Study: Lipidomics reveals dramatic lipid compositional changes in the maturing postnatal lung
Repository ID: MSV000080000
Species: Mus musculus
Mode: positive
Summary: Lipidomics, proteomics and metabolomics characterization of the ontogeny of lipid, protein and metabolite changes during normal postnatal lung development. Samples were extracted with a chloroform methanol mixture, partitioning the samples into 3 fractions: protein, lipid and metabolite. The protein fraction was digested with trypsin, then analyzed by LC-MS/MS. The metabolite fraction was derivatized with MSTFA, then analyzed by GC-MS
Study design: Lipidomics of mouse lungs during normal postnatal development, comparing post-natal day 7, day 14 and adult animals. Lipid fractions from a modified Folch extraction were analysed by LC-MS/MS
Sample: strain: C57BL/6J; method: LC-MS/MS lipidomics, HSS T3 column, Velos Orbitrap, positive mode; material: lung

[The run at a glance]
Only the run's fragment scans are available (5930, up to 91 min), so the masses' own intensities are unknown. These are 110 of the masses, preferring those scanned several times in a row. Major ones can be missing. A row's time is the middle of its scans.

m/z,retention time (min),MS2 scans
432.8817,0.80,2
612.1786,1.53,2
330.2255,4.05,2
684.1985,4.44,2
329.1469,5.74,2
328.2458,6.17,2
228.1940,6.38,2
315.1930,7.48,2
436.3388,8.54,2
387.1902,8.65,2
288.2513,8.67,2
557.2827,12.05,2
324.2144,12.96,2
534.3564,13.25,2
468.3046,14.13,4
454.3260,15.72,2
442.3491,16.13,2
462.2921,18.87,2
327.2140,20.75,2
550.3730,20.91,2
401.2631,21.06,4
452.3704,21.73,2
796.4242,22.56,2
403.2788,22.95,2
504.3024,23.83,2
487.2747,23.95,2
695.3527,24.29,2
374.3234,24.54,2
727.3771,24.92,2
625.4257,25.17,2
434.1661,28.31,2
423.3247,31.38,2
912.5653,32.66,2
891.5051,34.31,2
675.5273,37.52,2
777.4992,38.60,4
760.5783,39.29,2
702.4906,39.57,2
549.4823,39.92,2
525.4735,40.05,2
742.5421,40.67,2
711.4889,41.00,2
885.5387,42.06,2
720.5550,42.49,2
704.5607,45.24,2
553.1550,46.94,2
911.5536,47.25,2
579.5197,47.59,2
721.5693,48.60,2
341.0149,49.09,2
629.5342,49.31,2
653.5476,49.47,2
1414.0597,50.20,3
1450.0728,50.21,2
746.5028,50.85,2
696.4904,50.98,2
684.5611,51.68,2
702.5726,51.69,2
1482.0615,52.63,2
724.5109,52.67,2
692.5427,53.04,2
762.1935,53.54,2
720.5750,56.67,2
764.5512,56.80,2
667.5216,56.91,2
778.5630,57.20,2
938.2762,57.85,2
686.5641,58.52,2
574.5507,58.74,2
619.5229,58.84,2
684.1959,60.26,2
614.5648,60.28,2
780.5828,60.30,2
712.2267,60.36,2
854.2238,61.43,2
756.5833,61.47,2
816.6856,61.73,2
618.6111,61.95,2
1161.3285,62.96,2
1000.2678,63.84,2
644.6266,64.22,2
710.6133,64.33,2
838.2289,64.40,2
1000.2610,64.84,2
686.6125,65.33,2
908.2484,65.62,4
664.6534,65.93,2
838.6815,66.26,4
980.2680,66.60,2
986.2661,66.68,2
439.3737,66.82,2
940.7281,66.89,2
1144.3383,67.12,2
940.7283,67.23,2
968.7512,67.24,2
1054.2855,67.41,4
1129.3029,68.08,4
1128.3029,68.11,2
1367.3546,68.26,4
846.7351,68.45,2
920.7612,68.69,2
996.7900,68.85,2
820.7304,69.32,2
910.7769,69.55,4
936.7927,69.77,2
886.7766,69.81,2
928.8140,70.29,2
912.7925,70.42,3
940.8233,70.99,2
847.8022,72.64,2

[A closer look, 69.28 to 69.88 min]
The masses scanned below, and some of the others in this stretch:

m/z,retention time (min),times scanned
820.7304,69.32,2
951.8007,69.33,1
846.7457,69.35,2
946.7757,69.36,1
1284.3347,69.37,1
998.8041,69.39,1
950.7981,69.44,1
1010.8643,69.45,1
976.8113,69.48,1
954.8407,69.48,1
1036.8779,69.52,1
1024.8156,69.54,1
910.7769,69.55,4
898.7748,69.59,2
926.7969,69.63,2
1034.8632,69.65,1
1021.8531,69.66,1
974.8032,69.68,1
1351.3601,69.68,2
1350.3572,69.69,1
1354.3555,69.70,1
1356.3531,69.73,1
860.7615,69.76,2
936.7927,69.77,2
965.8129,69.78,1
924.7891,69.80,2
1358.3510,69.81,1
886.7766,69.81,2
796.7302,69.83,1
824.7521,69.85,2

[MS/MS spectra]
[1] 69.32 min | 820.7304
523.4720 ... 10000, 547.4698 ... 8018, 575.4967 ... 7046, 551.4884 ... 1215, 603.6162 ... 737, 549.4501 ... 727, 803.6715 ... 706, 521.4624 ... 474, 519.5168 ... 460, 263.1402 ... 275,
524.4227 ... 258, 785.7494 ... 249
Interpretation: Level 3: TG 48:2 | C51H94O6 | [M+NH4]+.
Fragment ions:
547.4698: C35H63O4+
549.4501: C34H61O5+
575.4967: C37H67O4+

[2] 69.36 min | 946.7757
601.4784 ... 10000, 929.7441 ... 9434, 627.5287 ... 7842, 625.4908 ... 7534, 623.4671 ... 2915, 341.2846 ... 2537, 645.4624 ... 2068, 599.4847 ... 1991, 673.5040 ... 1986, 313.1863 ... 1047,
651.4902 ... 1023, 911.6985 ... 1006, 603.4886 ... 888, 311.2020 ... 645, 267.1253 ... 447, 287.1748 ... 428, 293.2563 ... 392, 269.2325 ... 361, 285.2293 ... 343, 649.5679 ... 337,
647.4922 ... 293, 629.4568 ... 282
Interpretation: Likely formula C61H100O6 ([M+NH4]+, ion C61H104NO6+).

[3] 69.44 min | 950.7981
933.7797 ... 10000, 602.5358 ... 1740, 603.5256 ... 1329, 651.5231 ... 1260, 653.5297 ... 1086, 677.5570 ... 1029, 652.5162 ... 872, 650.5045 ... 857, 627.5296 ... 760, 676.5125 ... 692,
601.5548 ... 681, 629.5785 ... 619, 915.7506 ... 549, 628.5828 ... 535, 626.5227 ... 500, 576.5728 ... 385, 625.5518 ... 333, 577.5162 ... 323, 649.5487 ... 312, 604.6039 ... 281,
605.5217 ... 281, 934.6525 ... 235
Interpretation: Ion formula probably C61H106NO6+. The selected precursor is its M+2 isotope peak.

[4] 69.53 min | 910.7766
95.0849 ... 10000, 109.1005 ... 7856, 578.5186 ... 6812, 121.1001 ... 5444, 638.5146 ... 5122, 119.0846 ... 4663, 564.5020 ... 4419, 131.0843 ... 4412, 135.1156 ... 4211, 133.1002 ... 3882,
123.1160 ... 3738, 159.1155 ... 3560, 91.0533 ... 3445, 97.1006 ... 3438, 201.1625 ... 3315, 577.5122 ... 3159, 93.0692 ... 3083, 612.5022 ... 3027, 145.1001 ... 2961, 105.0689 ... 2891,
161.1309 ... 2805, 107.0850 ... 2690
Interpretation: The ion is C58H104NO6+.
Fragment ions:
91.0533: C7H7+
93.0692: C7H9+
95.0849: C7H11+
97.1006: C7H13+
105.0689: C8H9+
107.0850: C8H11+
109.1005: C8H13+
119.0846: C9H11+
121.1001: C9H13+
123.1160: C9H15+
131.0843: C10H11+
133.1002: C10H13+
135.1156: C10H15+
145.1001: C11H13+
159.1155: C12H15+
161.1309: C12H17+
201.1625: C15H21+

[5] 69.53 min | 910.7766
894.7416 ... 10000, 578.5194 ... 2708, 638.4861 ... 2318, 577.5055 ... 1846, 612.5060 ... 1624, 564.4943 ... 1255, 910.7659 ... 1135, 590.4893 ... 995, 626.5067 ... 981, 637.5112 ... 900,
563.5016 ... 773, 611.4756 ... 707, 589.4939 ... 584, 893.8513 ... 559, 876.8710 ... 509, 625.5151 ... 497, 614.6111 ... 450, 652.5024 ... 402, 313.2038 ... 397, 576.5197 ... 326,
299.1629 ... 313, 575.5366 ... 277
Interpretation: Ion formula probably C58H104NO6+.

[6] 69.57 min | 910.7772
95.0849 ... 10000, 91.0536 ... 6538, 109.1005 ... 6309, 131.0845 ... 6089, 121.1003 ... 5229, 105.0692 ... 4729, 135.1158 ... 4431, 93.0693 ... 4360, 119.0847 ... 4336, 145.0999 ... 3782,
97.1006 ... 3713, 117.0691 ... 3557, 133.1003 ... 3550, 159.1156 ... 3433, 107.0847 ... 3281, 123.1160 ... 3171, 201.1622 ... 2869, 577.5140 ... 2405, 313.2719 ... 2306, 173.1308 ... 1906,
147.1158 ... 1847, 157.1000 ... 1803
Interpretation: Likely formula C58H100O6 ([M+NH4]+, ion C58H104NO6+).
Fragment ions:
91.0536: C7H7+
93.0693: C7H9+
95.0849: C7H11+
97.1006: C7H13+
105.0692: C8H9+
107.0847: C8H11+
109.1005: C8H13+
117.0691: C9H9+
119.0847: C9H11+
121.1003: C9H13+
123.1160: C9H15+
131.0845: C10H11+
133.1003: C10H13+
135.1158: C10H15+
145.0999: C11H13+
147.1158: C11H15+
157.1000: C12H13+
159.1156: C12H15+
173.1308: C13H17+
201.1622: C15H21+
313.2719: C19H37O3+
577.5140: C37H69O4+

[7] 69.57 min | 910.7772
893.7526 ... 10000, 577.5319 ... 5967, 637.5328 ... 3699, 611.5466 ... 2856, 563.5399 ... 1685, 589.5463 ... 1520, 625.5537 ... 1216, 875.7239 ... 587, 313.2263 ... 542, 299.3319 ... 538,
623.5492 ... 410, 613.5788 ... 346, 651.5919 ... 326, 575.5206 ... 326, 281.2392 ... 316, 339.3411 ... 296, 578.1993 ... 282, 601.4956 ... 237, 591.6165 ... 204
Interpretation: The ion is C58H104NO6+.
Fragment ions:
563.5399: C40H69N+•
577.5319: C41H69O+
625.5537: C42H73O3+
637.5328: C39H73O6+
893.7526: C58H101O6+ (loss of NH3)

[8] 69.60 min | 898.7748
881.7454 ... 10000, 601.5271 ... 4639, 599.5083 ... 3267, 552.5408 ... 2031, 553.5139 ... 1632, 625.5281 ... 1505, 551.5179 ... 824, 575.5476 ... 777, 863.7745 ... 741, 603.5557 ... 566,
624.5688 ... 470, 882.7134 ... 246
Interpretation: Ion formula probably C57H104NO6+. This scan alone may not settle the call.

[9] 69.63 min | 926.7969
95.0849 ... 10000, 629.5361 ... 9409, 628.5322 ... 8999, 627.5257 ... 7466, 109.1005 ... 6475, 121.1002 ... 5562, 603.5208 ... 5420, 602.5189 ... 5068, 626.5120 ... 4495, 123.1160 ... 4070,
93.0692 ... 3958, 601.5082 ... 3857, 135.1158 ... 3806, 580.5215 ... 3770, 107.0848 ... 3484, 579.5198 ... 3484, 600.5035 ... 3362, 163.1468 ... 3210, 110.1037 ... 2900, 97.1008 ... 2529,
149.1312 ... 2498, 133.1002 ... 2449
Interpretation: Ion formula probably C59H106NO6+. The selected precursor is its M+2 isotope peak.

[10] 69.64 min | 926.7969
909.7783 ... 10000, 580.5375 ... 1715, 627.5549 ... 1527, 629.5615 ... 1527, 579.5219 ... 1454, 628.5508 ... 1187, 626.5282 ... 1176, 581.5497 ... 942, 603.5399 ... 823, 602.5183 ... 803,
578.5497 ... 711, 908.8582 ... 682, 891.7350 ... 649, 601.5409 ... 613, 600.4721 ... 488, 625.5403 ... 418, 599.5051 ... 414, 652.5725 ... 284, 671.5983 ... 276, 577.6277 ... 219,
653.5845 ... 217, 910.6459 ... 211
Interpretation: Ion formula probably C59H106NO6+. The selected precursor is its M+2 isotope peak.

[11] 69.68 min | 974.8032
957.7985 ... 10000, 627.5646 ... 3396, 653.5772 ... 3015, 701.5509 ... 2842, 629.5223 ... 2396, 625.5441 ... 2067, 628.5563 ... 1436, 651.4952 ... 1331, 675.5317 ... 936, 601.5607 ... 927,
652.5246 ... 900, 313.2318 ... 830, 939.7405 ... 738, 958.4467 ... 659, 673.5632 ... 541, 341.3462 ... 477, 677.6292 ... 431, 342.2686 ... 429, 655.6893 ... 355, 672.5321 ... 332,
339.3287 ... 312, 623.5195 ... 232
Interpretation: Ion formula probably C63H108NO6+. This scan alone may not settle the call.

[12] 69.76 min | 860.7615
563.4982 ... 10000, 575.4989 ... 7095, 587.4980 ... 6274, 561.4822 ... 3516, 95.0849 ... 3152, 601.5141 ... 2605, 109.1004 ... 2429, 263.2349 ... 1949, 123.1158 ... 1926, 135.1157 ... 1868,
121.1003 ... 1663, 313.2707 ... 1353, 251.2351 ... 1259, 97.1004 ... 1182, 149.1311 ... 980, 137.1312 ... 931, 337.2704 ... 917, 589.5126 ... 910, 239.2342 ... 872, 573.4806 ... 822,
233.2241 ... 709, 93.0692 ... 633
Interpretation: triacylglycerol; TG 51:3; C54H98O6; [M+NH4]+.
Fragment ions:
93.0692: C7H9+
95.0849: C7H11+
97.1004: C7H13+
109.1004: C8H13+
121.1003: C9H13+
123.1158: C9H15+
135.1157: C10H15+
137.1312: C10H17+
149.1311: C11H17+
233.2241: C17H29+
239.2342: C16H31O+
251.2351: C17H31O+
263.2349: C18H31O+
313.2707: C19H37O3+
337.2704: C21H37O3+
561.4822: C36H65O4+
563.4982: C36H67O4+
575.4989: C37H67O4+
587.4980: C38H67O4+
589.5126: C38H69O4+
601.5141: C39H69O4+

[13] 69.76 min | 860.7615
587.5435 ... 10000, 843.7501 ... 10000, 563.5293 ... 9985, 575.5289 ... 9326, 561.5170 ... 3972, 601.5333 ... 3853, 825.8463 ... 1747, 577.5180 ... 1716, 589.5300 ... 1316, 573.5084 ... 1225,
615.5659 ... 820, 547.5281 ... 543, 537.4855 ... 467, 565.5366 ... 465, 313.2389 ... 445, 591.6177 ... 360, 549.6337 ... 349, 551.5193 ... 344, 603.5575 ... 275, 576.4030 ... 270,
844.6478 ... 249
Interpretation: Ion formula probably C54H102NO6+.

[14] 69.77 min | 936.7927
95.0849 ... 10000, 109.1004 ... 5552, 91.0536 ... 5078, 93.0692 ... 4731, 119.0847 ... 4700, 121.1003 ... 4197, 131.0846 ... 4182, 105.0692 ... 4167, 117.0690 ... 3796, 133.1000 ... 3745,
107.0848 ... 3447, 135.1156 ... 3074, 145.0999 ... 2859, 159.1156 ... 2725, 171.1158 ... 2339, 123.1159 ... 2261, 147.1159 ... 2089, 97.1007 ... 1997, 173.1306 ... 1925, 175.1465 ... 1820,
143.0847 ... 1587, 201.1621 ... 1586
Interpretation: Likely formula C60H102O6 ([M+NH4]+, ion C60H106NO6+).
Fragment ions:
91.0536: C7H7+
93.0692: C7H9+
95.0849: C7H11+
97.1007: C7H13+
105.0692: C8H9+
107.0848: C8H11+
109.1004: C8H13+
117.0690: C9H9+
119.0847: C9H11+
121.1003: C9H13+
123.1159: C9H15+
131.0846: C10H11+
133.1000: C10H13+
135.1156: C10H15+
143.0847: C11H11+
145.0999: C11H13+
147.1159: C11H15+
159.1156: C12H15+
171.1158: C13H15+
173.1306: C13H17+
175.1465: C13H19+
201.1621: C15H21+

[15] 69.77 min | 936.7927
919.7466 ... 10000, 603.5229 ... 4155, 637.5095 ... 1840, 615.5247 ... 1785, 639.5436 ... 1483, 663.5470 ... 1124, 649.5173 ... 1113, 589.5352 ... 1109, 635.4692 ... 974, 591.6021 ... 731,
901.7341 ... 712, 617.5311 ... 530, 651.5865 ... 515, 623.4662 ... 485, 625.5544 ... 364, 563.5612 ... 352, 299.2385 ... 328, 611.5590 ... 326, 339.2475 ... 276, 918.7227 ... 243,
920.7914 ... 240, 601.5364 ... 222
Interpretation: Ion formula probably C60H106NO6+.

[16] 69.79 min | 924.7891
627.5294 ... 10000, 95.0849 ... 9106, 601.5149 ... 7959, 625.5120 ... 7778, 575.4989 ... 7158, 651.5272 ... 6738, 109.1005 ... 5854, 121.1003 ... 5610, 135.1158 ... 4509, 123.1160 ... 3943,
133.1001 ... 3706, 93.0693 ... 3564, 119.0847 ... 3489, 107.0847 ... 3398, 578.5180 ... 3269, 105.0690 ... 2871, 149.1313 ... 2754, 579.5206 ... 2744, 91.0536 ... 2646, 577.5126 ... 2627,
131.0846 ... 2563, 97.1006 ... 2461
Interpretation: The ion is C59H106NO6+. Likely class: Glycerolipids.
Fragment ions:
91.0536: C7H7+
93.0693: C7H9+
95.0849: C7H11+
97.1006: C7H13+
105.0690: C8H9+
107.0847: C8H11+
109.1005: C8H13+
119.0847: C9H11+
121.1003: C9H13+
123.1160: C9H15+
131.0846: C10H11+
133.1001: C10H13+
135.1158: C10H15+
149.1313: C11H17+
575.4989: C37H67O4+
577.5126: C37H69O4+
601.5149: C39H69O4+
625.5120: C41H69O4+
627.5294: C41H71O4+
651.5272: C43H71O4+

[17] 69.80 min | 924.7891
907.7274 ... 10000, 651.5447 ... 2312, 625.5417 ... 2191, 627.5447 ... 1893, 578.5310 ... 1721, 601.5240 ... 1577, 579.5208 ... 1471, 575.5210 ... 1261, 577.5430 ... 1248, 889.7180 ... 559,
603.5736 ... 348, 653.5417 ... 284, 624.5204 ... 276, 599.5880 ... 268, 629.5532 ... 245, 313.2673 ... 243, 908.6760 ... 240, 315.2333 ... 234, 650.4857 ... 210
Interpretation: Ion formula probably C59H106NO6+. This scan alone may not settle the call.

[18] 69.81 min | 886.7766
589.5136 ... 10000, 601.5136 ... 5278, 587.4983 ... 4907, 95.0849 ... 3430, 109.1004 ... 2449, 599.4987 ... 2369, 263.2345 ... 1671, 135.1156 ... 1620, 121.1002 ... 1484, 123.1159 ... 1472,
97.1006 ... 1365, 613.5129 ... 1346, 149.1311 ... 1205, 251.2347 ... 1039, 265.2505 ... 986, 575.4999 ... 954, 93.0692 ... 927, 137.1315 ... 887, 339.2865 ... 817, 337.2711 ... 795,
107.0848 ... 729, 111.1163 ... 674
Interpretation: Level 3: TG 53:4 | C56H100O6 | [M+NH4]+.
Fragment ions:
93.0692: C7H9+
95.0849: C7H11+
97.1006: C7H13+
107.0848: C8H11+
109.1004: C8H13+
111.1163: C8H15+
121.1002: C9H13+
123.1159: C9H15+
135.1156: C10H15+
137.1315: C10H17+
149.1311: C11H17+
251.2347: C17H31O+
263.2345: C18H31O+
265.2505: C18H33O+
337.2711: C21H37O3+
339.2865: C21H39O3+
575.4999: C37H67O4+
587.4983: C38H67O4+
589.5136: C38H69O4+
599.4987: C39H67O4+
601.5136: C39H69O4+
613.5129: C40H69O4+

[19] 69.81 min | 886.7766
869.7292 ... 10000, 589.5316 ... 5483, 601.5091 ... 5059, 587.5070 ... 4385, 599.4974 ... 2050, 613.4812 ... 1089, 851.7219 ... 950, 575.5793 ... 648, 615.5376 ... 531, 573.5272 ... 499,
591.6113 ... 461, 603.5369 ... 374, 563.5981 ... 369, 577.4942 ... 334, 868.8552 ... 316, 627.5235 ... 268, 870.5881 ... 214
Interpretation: The ion is C56H104NO6+. This scan alone may not settle the call.

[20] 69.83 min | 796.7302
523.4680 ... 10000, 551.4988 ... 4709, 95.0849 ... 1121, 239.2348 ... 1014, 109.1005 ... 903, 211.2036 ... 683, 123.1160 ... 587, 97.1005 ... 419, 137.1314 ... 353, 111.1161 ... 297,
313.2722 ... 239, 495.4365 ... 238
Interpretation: Level 3: TG 46:0 | C49H94O6 | [M+NH4]+.
Fragment ions:
95.0849: C7H11+
97.1005: C7H13+
109.1005: C8H13+
123.1160: C9H15+
211.2036: C14H27O+
239.2348: C16H31O+
523.4680: C33H63O4+
551.4988: C35H67O4+

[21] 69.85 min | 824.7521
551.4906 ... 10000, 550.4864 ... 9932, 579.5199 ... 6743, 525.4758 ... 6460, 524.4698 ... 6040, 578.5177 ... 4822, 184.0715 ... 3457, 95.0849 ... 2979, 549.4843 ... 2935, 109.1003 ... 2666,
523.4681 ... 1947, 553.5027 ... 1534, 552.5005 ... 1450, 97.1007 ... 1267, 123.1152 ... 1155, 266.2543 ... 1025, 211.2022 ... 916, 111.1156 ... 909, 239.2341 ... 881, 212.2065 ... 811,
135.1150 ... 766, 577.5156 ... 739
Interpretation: By mass alone: 123.1152 C9H15+, 111.1156 C8H15+, 109.1003 C8H13+, 97.1007 C7H13+, 95.0849 C7H11+.

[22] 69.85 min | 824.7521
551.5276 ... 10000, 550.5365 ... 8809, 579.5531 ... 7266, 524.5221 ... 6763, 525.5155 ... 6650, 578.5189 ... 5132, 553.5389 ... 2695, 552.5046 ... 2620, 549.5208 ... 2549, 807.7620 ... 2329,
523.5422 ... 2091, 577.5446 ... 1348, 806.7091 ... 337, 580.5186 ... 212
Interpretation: Ion formula probably C51H100NO6+. The selected precursor is its M+2 isotope peak.

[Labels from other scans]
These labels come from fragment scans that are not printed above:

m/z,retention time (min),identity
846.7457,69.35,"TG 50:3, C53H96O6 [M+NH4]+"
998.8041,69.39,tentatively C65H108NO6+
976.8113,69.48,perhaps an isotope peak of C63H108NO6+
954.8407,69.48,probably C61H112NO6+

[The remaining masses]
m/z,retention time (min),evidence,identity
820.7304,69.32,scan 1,"TG 48:2, C51H94O6 [M+NH4]+"
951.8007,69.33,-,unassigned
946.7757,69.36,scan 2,probably C61H100O6 [M+NH4]+
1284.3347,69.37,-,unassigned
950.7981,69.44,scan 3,perhaps an isotope peak of C61H106NO6+
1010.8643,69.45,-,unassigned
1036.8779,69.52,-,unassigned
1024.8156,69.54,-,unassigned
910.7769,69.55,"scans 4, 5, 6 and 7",probably C58H100O6 [M+NH4]+
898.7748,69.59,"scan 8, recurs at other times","tentatively C57H104NO6+ (perhaps background, or a peak's tail)"
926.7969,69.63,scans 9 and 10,perhaps an isotope peak of C59H106NO6+
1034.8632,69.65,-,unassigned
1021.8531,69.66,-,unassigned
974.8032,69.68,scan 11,tentatively C63H108NO6+
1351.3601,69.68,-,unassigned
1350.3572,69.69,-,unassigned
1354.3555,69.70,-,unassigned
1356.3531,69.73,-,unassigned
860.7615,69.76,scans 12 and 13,"TG 51:3, C54H98O6 [M+NH4]+"
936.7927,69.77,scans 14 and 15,probably C60H102O6 [M+NH4]+
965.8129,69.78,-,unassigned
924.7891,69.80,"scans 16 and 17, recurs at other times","C59H106NO6+ (perhaps background, or a peak's tail)"
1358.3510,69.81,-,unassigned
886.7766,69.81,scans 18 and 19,"TG 53:4, C56H100O6 [M+NH4]+"
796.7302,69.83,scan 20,"TG 46:0, C49H94O6 [M+NH4]+"
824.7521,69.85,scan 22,perhaps an isotope peak of C51H100NO6+